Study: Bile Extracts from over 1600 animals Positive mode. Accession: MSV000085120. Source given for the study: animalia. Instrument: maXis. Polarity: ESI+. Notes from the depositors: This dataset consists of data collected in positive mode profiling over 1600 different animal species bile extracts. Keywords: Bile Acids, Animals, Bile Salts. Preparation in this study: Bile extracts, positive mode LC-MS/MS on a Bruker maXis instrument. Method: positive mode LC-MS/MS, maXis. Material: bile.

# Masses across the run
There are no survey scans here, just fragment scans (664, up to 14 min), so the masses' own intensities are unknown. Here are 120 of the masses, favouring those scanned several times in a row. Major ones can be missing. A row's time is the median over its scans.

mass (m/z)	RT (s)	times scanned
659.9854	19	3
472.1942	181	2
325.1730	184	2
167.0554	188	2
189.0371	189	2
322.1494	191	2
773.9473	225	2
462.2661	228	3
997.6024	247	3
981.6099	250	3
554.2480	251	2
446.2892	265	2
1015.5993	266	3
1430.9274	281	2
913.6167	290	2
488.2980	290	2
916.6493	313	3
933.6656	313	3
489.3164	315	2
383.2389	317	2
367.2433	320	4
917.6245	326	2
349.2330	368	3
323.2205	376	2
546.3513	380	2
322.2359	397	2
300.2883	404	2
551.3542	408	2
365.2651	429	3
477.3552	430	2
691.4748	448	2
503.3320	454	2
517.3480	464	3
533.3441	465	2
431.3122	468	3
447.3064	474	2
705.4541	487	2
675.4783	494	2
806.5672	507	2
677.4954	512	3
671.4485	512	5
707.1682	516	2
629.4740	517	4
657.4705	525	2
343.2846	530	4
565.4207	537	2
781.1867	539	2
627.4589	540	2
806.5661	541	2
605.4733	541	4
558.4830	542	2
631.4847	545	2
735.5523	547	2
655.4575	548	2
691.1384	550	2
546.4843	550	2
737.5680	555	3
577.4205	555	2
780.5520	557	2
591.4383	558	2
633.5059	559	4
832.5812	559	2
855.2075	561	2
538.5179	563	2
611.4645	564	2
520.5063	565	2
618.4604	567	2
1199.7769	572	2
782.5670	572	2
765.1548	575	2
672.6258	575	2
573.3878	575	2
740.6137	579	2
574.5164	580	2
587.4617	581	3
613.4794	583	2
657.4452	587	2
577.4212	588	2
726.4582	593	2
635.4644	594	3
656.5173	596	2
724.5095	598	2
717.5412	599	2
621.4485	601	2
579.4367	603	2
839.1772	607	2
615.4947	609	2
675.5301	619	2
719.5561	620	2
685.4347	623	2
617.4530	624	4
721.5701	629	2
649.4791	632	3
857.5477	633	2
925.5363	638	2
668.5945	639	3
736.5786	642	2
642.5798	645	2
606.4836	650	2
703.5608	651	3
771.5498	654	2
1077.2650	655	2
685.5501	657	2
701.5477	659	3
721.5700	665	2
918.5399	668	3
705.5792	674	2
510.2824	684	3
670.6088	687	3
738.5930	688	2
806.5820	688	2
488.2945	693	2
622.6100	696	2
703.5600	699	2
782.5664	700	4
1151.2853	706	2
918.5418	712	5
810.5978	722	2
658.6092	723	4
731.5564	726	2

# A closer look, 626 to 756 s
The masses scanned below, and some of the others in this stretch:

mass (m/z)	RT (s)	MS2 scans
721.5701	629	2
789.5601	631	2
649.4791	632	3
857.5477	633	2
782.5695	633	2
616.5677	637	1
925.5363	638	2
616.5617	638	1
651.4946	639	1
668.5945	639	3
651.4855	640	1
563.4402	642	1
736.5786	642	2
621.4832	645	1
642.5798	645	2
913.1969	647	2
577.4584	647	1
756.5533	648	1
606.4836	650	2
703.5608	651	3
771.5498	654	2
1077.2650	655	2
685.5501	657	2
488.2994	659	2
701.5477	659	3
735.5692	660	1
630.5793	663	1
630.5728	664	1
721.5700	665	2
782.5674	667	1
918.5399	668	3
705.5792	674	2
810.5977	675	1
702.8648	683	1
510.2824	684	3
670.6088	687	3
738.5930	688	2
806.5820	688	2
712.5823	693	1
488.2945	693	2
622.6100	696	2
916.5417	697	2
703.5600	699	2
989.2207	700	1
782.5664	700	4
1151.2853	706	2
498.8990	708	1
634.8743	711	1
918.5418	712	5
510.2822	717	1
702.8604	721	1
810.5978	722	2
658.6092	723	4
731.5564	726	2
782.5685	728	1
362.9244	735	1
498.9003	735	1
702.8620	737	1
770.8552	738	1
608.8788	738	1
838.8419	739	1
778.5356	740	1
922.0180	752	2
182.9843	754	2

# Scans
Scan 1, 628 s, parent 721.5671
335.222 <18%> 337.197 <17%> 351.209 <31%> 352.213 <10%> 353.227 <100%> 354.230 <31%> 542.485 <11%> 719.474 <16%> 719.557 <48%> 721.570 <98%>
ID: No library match. Ranked ion formulas (unconfirmed): C42H77N2O7+ 0.09.

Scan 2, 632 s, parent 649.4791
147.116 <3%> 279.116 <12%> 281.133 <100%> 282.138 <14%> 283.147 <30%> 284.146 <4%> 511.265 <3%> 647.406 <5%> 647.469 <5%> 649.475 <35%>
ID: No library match. Ranked ion formulas (unconfirmed): C34H69N2O7S+ 0.11.

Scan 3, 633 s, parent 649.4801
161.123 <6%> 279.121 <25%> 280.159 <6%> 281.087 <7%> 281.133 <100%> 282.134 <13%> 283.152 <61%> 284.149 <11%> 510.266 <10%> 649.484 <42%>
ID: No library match. Ranked ion formulas (unconfirmed): C34H69N2O7S+ 0.08.

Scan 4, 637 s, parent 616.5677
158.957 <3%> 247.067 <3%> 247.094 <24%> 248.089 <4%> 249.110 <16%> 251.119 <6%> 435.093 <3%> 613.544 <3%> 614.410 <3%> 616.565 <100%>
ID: Best ion formula, uncertain: C40H74NO3+. This scan alone may not settle the call.

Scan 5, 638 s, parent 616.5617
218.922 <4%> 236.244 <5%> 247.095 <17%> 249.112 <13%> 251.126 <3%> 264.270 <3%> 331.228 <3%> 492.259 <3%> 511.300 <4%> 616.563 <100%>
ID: Best ion formula, uncertain: C40H74NO3+. This scan alone may not settle the call.

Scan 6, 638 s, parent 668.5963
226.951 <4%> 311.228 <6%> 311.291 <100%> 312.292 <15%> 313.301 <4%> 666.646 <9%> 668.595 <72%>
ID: Best ion formula, uncertain: C44H78NO3+. This scan alone may not settle the call.
Peaks: 668.595 = C44H78NO3+ (precursor); 311.291 = C20H39O2+

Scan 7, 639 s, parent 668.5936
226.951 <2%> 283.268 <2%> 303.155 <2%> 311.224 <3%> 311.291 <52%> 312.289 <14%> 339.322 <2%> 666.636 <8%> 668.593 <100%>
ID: A weak lead: Cer 44:6;O2, C44H77NO3, [M+H]+. This scan alone may not settle the call.
Peaks: 668.593 = C44H78NO3+ (precursor); 312.289 = C19H38NO2+; 311.291 = C20H39O2+

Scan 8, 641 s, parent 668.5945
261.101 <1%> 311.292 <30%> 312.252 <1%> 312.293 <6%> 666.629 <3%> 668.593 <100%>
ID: Best ion formula, uncertain: C44H78NO3+. This scan alone may not settle the call.
Peaks: 668.593 = C44H78NO3+ (precursor); 312.252 = C18H34NO3+; 311.292 = C20H39O2+

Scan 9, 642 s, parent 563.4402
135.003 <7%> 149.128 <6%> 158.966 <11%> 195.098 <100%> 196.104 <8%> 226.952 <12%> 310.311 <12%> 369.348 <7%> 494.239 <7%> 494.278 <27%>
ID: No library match. Ranked ion formulas (unconfirmed): C33H59N2O5+ 0.13.

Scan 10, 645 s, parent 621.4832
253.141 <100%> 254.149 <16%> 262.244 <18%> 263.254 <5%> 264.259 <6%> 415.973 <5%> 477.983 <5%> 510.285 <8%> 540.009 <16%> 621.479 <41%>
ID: Tentatively CC(C)CCCC(C)C1CCC2C3CC=C4CC(OC(=O)CCCCCCCCCCC(=O)O)CCC4(C)C3CCC12C or a related isomer (C39H66O4, [M+Na]+). Class: Steroids and steroid derivatives.
Candidates for C39H66O4 [M+Na]+, with the chance of each: CC(C)CCCC(C)C1CCC2C3CC=C4CC(OC(=O)CCCCCCCCCCC(=O)O)CCC4(C)C3CCC12C (0.34); CCOC(=O)CCCCCCCCC(=O)OC1CCC2(C)C(=CCC3C2CCC2(C)C(C(C)CCCC(C)C)CCC32)C1 (0.23); none of these (0.43)

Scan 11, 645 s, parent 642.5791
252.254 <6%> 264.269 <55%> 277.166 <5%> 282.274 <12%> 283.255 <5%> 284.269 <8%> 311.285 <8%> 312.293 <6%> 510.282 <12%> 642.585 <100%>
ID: Likely the lipid Cer 42:5;O2 (C42H75NO3, [M+H]+).
Peaks: 642.585 = C42H76NO3+ (precursor); 264.269 = C18H34N+

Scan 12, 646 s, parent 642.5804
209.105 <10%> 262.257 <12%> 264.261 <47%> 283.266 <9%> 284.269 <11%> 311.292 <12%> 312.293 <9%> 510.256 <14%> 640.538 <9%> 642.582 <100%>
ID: Best ion formula, uncertain: C42H76NO3+.

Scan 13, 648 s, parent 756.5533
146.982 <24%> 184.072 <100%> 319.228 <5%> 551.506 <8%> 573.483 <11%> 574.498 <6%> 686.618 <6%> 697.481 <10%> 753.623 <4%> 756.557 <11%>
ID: Likely formula C42H78NO8P ([M+H]+, ion C42H79NO8P+). Class: Glycerophospholipids. This scan alone may not settle the call.
Peaks: 756.557 = C42H79NO8P+ (precursor); 697.481 = C39H70O8P+ (loss of C3H9N); 573.483 = C37H65O4+; 184.072 = C5H15NO4P+

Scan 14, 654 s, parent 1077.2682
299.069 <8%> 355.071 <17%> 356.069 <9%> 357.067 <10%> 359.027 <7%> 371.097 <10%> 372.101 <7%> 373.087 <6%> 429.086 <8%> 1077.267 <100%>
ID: Reads as siloxane background ion.

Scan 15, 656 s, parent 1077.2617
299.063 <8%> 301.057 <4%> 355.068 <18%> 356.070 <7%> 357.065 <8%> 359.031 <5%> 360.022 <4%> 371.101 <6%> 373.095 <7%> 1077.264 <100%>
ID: Reads as siloxane background ion.

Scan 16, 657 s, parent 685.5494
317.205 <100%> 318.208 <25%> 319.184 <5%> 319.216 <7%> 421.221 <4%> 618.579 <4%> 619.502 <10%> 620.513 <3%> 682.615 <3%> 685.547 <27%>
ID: Best ion formula, uncertain: C45H74NaO3+. This scan alone may not settle the call. Much of the strong signal is not assigned to this ion.

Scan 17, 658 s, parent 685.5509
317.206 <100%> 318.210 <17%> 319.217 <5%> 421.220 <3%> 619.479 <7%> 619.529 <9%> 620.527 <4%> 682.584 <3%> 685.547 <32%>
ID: Tentatively CCCc1oc(CCCCCCCCC(=O)OC2CCC3(C)C(=CCC4C3CCC3(C)C(C(C)CCCC(C)C)CCC43)C2)c(C)c1C or a related isomer (C45H74O3, [M+Na]+).
Peaks: 685.547 = C45H74NaO3+ (precursor); 317.206 = C18H30NaO3+

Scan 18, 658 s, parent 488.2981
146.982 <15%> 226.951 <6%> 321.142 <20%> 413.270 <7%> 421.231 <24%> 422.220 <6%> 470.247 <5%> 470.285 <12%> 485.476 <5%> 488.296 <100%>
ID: Composition C26H43NNaO6+; not identified further. This scan alone may not settle the call.

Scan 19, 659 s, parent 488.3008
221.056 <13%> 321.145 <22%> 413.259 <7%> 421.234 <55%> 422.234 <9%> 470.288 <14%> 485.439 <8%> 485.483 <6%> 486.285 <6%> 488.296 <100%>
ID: Likely formula C26H43NO6 ([M+Na]+, ion C26H43NNaO6+). Class: Steroids and steroid derivatives.
Peaks: 488.296 = C26H43NNaO6+ (precursor); 470.288 = C26H41NNaO5+ (loss of H2O)
Candidates for C26H43NO6 [M+Na]+, with the chance of each: CC(CCC(=O)NCC(=O)O)C1CCC2C3CC(O)C4CC(O)CCC4(C)C3CC(O)C12C (0.10); CC(CCC(=O)NCC(=O)O)C1CCC2C3(O)CCC4CC(O)CCC4(C)C3CC(O)C12C (0.09); CC(CCC(=O)NCC(=O)O)C1CCC2C3CC(O)C4(O)CC(O)CCC4(C)C3CCC12C (0.05); none of these (0.76)

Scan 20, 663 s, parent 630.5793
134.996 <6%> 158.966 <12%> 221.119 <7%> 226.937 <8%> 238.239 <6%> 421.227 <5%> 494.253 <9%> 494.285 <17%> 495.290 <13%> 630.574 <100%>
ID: Best ion formula, uncertain: C39H77NNaO3+. This scan alone may not settle the call.

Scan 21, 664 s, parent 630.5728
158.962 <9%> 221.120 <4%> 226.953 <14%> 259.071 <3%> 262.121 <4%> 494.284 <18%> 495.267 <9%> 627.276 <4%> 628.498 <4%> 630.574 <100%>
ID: Best ion formula, uncertain: C39H77NNaO3+. This scan alone may not settle the call.

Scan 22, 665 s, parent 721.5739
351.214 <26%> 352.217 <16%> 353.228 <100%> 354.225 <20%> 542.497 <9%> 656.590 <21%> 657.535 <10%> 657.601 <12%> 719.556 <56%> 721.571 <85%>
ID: Best ion formula, uncertain: C47H77O5+.
Peaks: 721.571 = C47H77O5+ (precursor); 353.228 = C20H33O5+; 352.217 = C27H28+•; 351.214 = C20H31O5+

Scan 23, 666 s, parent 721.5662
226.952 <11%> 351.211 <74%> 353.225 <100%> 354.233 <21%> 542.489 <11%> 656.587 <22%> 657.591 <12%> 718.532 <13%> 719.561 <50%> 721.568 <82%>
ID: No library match. Ranked ion formulas (unconfirmed): C40H82O8P+ 0.15.

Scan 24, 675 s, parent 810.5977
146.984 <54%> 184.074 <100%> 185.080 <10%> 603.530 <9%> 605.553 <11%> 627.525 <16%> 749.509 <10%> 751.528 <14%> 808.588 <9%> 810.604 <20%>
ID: Likely the lipid PC 38:4 (C46H84NO8P, [M+H]+).
Peaks: 810.604 = C46H85NO8P+ (precursor); 751.528 = C43H76O8P+ (loss of C3H9N); 603.530 = C39H71O4+; 146.984 = C4H4O4P+

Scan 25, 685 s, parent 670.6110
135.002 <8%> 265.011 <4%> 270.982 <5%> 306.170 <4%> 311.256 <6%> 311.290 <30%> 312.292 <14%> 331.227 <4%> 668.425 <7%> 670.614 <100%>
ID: Best ion formula, uncertain: C44H80NO3+. This scan alone may not settle the call.

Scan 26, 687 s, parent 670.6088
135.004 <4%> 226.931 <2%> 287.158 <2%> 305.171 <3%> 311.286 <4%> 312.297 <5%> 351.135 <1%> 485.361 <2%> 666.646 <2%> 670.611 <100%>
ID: Best ion formula, uncertain: C44H80NO3+. This scan alone may not settle the call.

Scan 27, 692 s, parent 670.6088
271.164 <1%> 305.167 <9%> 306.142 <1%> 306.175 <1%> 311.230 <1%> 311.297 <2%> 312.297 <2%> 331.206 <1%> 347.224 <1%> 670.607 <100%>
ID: Best ion formula, uncertain: C44H80NO3+. This scan alone may not settle the call.

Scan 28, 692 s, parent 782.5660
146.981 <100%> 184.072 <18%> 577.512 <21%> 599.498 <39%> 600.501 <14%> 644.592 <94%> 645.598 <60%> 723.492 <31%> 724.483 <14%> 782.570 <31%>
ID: Best ion formula, uncertain: C42H82NNaO8P+. Class: Glycerophospholipids.
Peaks: 782.570 = C42H82NNaO8P+ (precursor); 724.483 = C38H72NNaO8P+ (loss of C4H10); 723.492 = C39H73NaO8P+ (loss of C3H9N); 644.592 = C40H79NNaO3+; 146.981 = C2H5NaO4P+

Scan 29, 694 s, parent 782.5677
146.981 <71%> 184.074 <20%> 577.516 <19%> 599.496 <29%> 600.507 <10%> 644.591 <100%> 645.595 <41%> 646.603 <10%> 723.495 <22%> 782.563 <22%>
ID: A weak lead: PC 36:4, C44H80NO8P, [M+H]+. This scan alone may not settle the call.
Peaks: 782.563 = C44H81NO8P+ (precursor); 723.495 = C41H72O8P+ (loss of C3H9N); 600.507 = C35H71NO4P+; 577.516 = C37H69O4+

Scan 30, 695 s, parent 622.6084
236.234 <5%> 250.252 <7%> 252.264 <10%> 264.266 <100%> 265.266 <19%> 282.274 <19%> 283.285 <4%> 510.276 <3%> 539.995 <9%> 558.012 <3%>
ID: Likely formula C40H79NO3 ([M+H]+, ion C40H80NO3+). Class: Sphingolipids. This scan alone may not settle the call.
Peaks: 264.266 = C18H34N+; 250.252 = C17H32N+

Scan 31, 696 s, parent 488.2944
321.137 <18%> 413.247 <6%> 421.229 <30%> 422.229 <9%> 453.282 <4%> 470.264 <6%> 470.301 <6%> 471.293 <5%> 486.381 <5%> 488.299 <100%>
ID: Best ion formula, uncertain: C26H43NNaO6+. This scan alone may not settle the call.

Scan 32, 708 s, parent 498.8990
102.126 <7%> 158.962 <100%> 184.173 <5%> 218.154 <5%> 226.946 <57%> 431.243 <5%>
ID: Reads as salt cluster ion. This scan alone may not settle the call.

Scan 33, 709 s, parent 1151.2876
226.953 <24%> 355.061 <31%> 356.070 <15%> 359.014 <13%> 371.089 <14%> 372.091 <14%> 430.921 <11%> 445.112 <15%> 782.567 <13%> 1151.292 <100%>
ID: Reads as siloxane background ion. This scan alone may not settle the call.

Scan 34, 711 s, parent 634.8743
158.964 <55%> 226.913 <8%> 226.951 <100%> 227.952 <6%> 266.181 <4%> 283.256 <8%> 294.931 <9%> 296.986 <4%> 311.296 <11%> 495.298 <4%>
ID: Reads as salt cluster ion.

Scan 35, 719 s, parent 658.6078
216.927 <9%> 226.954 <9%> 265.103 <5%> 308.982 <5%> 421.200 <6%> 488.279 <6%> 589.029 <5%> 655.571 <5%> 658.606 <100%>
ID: Best ion formula, uncertain: C43H80NO3+. This scan alone may not settle the call.

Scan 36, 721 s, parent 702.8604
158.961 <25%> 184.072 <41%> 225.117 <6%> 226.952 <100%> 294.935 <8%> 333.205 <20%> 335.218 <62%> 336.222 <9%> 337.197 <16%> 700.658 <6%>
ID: Reads as salt cluster ion. This scan alone may not settle the call.

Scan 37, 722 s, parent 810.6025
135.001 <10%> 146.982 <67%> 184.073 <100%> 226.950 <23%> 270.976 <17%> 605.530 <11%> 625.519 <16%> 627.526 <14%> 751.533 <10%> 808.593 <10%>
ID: Likely the lipid PC 38:4 (C46H84NO8P, [M+H]+).
Peaks: 184.073 = C5H15NO4P+

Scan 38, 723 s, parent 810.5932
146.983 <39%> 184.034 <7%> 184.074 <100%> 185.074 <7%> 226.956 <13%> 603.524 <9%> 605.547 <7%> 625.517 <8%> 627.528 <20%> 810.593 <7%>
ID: Likely the lipid PC 38:4 (C46H84NO8P, [M+H]+). This scan alone may not settle the call.
Peaks: 810.593 = C46H85NO8P+ (precursor); 605.547 = C39H73O4+; 146.983 = C4H4O4P+

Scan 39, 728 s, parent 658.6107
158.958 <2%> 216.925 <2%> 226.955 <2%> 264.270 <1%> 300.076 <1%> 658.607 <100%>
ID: Best ion formula, uncertain: C43H80NO3+. This scan alone may not settle the call.

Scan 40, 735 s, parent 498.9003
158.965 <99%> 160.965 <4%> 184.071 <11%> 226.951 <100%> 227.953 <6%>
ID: Reads as salt cluster ion.

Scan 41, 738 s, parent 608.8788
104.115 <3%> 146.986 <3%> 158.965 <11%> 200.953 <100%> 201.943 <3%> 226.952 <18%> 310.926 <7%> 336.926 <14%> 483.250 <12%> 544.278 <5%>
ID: Reads as inorganic or metal-containing ion.

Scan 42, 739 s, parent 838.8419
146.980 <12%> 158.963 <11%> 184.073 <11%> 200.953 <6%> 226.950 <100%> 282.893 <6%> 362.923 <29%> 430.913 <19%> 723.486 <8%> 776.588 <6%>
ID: Reads as salt cluster ion. This scan alone may not settle the call.

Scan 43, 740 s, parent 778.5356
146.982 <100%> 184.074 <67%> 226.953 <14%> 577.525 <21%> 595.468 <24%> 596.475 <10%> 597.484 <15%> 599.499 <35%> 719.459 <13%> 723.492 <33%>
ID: Best ion formula, uncertain: C42H78NNaO8P+. Class: Glycerophospholipids.
Peaks: 719.459 = C39H69NaO8P+ (loss of C3H9N); 146.982 = C2H5NaO4P+

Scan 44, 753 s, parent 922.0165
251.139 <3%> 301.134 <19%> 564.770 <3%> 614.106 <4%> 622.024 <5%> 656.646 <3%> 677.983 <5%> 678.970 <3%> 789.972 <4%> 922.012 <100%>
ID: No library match. Formula: undetermined. Neutral losses: C5H8O4 to 789.972.

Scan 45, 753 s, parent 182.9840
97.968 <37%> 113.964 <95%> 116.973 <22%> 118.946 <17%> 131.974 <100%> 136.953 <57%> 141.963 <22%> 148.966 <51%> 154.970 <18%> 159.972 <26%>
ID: Reads as inorganic or metal-containing ion.

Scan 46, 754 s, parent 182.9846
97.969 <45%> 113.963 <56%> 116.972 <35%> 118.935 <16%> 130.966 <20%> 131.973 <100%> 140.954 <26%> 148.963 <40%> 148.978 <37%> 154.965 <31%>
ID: Reads as inorganic or metal-containing ion.

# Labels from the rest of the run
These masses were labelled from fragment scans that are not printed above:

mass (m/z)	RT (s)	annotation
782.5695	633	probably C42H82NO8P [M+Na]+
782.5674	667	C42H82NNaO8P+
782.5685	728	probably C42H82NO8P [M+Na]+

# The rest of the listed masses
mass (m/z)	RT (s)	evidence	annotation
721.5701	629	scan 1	no label
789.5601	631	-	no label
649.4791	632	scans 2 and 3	no label
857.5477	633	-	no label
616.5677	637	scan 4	tentatively C40H74NO3+
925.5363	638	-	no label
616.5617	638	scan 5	tentatively C40H74NO3+
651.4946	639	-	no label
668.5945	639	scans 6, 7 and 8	tentatively Cer 44:6;O2, C44H77NO3 [M+H]+
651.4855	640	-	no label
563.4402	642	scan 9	no label
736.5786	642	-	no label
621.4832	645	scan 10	tentatively CC(C)CCCC(C)C1CCC2C3CC=C4CC(OC(=O)CCCCCCCCCCC(=O)O)CCC4(C)C3CCC12C or an isomer, C39H66O4 [M+Na]+
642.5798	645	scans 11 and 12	likely Cer 42:5;O2, C42H75NO3 [M+H]+
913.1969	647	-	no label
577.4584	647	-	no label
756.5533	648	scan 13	probably C42H78NO8P [M+H]+
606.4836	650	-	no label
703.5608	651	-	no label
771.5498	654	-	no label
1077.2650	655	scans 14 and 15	probably a siloxane background ion
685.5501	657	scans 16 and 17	tentatively CCCc1oc(CCCCCCCCC(=O)OC2CCC3(C)C(=CCC4C3CCC3(C)C(C(C)CCCC(C)C)CCC43)C2)c(C)c1C or an isomer, C45H74O3 [M+Na]+
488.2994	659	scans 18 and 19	probably C26H43NO6 [M+Na]+
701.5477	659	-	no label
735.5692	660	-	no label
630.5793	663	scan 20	tentatively C39H77NNaO3+
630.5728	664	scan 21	tentatively C39H77NNaO3+
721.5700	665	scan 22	tentatively C47H77O5+
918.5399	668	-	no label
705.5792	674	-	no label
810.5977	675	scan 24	likely PC 38:4, C46H84NO8P [M+H]+
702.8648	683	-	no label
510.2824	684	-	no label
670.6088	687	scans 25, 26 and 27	tentatively C44H80NO3+
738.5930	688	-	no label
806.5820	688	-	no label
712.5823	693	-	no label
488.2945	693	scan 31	tentatively C26H43NNaO6+
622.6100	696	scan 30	probably C40H79NO3 [M+H]+
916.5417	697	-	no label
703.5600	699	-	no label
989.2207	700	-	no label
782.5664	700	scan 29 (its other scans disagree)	tentatively PC 36:4, C44H80NO8P [M+H]+
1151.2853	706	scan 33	probably a siloxane background ion
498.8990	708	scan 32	probably a salt cluster ion
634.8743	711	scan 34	probably a salt cluster ion
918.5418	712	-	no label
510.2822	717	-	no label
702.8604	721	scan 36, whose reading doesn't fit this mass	no label
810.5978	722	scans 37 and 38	likely PC 38:4, C46H84NO8P [M+H]+
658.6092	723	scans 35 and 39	tentatively C43H80NO3+
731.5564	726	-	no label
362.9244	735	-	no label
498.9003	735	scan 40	probably a salt cluster ion
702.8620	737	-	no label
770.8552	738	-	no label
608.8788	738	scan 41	probably an inorganic or metal-containing ion
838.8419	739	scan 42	probably a salt cluster ion
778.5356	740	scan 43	tentatively C42H78NNaO8P+
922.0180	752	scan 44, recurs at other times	no label (perhaps background, or a peak's tail)
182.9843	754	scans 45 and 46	probably an inorganic or metal-containing ion